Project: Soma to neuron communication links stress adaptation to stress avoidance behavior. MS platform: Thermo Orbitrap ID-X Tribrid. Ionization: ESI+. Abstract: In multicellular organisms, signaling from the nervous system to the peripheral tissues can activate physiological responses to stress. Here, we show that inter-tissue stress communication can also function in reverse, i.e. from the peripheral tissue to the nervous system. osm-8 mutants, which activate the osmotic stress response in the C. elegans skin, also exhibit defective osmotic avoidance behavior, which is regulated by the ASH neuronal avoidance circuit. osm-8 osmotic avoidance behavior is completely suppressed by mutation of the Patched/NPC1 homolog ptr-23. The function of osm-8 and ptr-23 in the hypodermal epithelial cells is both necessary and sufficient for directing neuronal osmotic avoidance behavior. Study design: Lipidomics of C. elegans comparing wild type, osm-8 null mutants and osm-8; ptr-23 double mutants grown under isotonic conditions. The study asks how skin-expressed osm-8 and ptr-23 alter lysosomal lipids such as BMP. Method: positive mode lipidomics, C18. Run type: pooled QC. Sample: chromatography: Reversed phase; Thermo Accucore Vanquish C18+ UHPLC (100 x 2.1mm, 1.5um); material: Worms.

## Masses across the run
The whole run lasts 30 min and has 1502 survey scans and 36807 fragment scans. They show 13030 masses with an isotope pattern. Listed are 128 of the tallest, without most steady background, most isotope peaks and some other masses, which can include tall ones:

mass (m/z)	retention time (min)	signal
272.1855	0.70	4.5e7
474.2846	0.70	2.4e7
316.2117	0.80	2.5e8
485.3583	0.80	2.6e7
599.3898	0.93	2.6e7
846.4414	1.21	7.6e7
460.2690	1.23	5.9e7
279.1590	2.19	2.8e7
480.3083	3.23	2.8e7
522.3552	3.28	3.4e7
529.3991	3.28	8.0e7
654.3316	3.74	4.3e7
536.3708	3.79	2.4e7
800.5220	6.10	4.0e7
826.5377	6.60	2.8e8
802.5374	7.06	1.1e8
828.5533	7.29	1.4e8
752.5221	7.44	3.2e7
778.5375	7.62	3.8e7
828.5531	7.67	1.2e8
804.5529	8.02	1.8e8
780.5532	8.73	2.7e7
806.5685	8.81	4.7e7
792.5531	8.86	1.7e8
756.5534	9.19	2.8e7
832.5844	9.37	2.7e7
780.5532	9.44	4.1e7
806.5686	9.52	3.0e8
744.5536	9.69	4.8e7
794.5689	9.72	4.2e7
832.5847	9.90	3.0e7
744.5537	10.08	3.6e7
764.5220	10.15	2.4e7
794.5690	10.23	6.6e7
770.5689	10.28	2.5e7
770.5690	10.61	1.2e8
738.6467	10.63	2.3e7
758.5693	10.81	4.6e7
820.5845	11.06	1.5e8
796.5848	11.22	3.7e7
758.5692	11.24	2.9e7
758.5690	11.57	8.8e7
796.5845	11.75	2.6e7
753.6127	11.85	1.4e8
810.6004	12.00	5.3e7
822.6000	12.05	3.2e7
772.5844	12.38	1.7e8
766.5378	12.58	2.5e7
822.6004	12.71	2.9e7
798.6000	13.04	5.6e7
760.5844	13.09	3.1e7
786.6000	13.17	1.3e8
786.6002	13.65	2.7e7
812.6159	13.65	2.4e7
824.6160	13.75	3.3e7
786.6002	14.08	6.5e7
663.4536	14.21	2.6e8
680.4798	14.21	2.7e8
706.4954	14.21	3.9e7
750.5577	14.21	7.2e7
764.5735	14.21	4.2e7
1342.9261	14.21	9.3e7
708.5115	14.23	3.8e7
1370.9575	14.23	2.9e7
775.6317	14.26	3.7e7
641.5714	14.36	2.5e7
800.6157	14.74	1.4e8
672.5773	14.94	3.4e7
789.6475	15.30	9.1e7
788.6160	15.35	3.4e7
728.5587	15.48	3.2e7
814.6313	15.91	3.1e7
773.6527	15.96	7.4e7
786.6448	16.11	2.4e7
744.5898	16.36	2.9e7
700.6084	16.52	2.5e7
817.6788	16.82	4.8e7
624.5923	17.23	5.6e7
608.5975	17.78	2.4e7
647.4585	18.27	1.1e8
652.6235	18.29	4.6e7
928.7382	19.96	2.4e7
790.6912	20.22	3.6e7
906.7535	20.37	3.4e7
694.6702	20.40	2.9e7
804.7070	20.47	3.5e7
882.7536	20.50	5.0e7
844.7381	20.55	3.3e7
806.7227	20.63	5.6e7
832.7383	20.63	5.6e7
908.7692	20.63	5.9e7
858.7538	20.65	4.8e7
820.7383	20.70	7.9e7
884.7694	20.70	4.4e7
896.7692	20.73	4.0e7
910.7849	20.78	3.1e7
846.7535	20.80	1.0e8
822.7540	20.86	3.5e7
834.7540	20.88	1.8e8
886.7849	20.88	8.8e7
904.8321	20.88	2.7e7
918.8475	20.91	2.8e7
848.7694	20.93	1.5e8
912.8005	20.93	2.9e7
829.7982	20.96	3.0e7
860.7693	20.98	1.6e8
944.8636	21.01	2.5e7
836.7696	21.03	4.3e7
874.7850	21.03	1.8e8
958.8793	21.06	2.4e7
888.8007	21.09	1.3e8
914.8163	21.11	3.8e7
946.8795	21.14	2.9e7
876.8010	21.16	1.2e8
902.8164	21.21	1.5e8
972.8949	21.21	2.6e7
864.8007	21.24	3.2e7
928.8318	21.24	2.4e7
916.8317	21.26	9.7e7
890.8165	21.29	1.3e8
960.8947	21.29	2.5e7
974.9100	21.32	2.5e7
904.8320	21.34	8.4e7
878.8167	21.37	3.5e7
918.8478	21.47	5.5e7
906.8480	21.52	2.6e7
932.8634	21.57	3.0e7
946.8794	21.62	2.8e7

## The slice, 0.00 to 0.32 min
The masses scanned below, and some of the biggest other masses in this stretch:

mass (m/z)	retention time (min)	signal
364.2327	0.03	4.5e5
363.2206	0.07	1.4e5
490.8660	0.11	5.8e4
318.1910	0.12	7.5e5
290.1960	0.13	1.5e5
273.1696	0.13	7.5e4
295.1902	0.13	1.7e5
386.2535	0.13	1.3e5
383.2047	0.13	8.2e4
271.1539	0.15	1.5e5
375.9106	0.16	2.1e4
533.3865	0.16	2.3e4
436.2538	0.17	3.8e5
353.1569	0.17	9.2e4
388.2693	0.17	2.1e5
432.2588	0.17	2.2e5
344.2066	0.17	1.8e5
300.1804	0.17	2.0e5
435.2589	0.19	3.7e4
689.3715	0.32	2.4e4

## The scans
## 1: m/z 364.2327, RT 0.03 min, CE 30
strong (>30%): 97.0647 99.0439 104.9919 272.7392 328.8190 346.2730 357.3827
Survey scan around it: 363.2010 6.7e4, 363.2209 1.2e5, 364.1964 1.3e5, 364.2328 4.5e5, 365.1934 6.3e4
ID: Tentative composition C17H34NO7+. This ion alone may not settle the call. Much of the strong signal is not assigned to this ion.

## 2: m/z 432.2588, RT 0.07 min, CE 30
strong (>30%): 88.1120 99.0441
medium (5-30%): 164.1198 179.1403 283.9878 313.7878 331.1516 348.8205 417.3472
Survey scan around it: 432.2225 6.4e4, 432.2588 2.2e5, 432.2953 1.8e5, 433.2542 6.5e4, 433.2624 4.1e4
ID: By mass alone: 99.0441 C5H7O2+, 88.1120 C5H14N+. No formula scored well. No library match. The spectrum may be mixed.

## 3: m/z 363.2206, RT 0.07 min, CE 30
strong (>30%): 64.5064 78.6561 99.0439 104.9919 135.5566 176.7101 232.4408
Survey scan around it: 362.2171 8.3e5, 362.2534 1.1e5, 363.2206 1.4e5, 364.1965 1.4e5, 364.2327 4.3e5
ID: Composition C17H32NO7+; not identified further. What was isolated is the M+1 isotope of that ion. The spectrum may be mixed.

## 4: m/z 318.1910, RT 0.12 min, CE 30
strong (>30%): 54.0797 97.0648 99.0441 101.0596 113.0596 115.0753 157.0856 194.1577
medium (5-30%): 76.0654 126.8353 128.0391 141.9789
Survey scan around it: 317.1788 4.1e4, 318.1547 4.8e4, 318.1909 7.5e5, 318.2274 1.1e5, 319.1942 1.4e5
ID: Tentative composition C15H28NO6+.
Assigned peaks:
  m/z 97.0648 C6H9O+
  m/z 99.0441 C5H7O2+
  m/z 101.0596 C5H9O2+
  m/z 113.0596 C6H9O2+
  m/z 115.0753 C6H11O2+
  m/z 157.0856 C8H13O3+

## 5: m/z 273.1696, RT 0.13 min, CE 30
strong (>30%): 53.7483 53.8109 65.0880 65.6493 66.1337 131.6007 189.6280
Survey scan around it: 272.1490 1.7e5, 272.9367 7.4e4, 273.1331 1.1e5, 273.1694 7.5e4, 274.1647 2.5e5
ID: Tentative composition C14H25O5+. This ion alone may not settle the call. Much of the strong signal is not assigned to this ion. The spectrum may be mixed.

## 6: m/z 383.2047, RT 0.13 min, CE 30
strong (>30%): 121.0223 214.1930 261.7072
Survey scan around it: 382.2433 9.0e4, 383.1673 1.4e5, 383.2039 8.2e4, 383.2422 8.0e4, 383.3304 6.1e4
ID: Tentative composition C18H32NaO7+. This ion alone may not settle the call. The spectrum may be mixed.

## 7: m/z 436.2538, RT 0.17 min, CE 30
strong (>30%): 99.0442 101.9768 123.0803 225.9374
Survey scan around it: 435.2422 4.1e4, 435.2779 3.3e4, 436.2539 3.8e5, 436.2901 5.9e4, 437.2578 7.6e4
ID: Ion C20H38NO9+, likely [M+NH4]+ of C20H34O9; structure open. A better scan would help confirm this.
Assigned peaks:
  m/z 99.0442 C5H7O2+
  m/z 123.0803 C8H11O+

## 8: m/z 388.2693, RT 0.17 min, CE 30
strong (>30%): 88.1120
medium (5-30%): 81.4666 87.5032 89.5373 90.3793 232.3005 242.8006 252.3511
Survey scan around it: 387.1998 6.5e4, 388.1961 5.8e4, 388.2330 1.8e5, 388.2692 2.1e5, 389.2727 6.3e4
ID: Tentative composition C20H38NO6+. A better scan would help confirm this. The spectrum may be mixed.

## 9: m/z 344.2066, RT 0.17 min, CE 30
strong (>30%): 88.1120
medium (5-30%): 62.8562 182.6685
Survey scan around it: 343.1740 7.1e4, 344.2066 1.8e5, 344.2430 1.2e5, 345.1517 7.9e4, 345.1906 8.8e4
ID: Tentative composition C17H30NO6+. A better scan would help confirm this. The spectrum may be mixed.
Assigned peaks:
  m/z 88.1120 C5H14N+

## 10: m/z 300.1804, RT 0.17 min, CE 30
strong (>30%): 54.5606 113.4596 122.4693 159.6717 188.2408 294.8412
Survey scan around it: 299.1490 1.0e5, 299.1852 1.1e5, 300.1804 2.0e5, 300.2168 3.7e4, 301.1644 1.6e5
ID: Tentative composition C15H26NO5+. A better scan would help confirm this. Much of the strong signal is not assigned to this ion.

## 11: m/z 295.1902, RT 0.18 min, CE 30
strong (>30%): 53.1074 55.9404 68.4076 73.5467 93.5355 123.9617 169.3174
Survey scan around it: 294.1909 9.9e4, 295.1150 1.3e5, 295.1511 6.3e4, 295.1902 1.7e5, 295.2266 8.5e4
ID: Tentative composition C17H27O4+. A better scan would help confirm this. Much of the strong signal is not assigned to this ion. The spectrum may be mixed.

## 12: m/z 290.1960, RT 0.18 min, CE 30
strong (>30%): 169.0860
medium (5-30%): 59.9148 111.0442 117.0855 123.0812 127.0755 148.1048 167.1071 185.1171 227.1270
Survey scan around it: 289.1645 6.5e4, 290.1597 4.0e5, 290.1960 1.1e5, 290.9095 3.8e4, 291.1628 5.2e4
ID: Ion C14H28NO5+, likely [M+NH4]+ of C14H24O5; structure open. Much of the strong signal is not assigned to this ion. The spectrum may be mixed.

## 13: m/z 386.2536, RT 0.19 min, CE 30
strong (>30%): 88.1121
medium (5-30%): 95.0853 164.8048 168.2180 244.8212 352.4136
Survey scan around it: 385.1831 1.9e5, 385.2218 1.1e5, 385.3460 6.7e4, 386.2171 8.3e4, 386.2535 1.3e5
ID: Tentative composition C20H36NO6+. A better scan would help confirm this. The spectrum may be mixed.
Assigned peaks:
  m/z 88.1121 C5H14N+
  m/z 95.0853 C7H11+

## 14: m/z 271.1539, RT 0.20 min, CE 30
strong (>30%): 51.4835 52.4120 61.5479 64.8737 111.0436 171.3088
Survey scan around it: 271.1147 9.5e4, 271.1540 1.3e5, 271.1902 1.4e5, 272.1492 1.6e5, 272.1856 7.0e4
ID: Composition C14H23O5+; not identified further. A better scan would help confirm this. Much of the strong signal is not assigned to this ion. The spectrum may be mixed.

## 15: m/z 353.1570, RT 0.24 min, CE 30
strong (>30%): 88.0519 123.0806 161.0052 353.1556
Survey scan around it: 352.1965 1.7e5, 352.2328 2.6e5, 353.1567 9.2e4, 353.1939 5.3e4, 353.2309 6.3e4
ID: Tentative composition C16H26NaO7+. This ion alone may not settle the call. The spectrum may be mixed.
Assigned peaks:
  m/z 123.0806 C8H11O+
  m/z 161.0052 C3H6NaO6+
  m/z 353.1556 precursor

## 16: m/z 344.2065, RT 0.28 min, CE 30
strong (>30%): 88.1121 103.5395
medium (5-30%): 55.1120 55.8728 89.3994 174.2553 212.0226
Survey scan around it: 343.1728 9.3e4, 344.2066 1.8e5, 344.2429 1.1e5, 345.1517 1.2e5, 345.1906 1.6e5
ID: Tentative composition C17H30NO6+. A better scan would help confirm this. Much of the strong signal is not assigned to this ion. The spectrum may be mixed.

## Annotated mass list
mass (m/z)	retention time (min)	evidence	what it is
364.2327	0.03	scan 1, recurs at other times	tentatively C17H34NO7+ (the spectrum may be mixed) (perhaps background, or a peak's tail)
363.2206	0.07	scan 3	perhaps an isotope peak of C17H32NO7+
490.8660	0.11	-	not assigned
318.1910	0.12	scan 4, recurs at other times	tentatively C15H28NO6+ (perhaps background, or a peak's tail)
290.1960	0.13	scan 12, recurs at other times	probably C14H24O5 [M+NH4]+ (the spectrum may be mixed) (perhaps background, or a peak's tail)
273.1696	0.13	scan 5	tentatively C14H25O5+ (the spectrum may be mixed)
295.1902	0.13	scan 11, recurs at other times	tentatively C17H27O4+ (the spectrum may be mixed) (perhaps background, or a peak's tail)
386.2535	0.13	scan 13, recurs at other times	tentatively C20H36NO6+ (the spectrum may be mixed) (perhaps background, or a peak's tail)
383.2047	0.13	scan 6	tentatively C18H32NaO7+ (the spectrum may be mixed)
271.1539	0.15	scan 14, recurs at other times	probably C14H23O5+ (the spectrum may be mixed) (perhaps background, or a peak's tail)
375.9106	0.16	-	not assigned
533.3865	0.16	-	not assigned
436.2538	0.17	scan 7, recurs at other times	probably C20H34O9 [M+NH4]+ (perhaps background, or a peak's tail)
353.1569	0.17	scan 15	tentatively C16H26NaO7+ (the spectrum may be mixed)
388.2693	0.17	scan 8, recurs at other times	tentatively C20H38NO6+ (the spectrum may be mixed) (perhaps background, or a peak's tail)
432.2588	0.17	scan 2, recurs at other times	not assigned (perhaps background, or a peak's tail)
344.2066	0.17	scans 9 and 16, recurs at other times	tentatively C17H30NO6+ (the spectrum may be mixed) (perhaps background, or a peak's tail)
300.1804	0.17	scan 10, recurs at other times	tentatively C15H26NO5+ (the spectrum may be mixed) (perhaps background, or a peak's tail)
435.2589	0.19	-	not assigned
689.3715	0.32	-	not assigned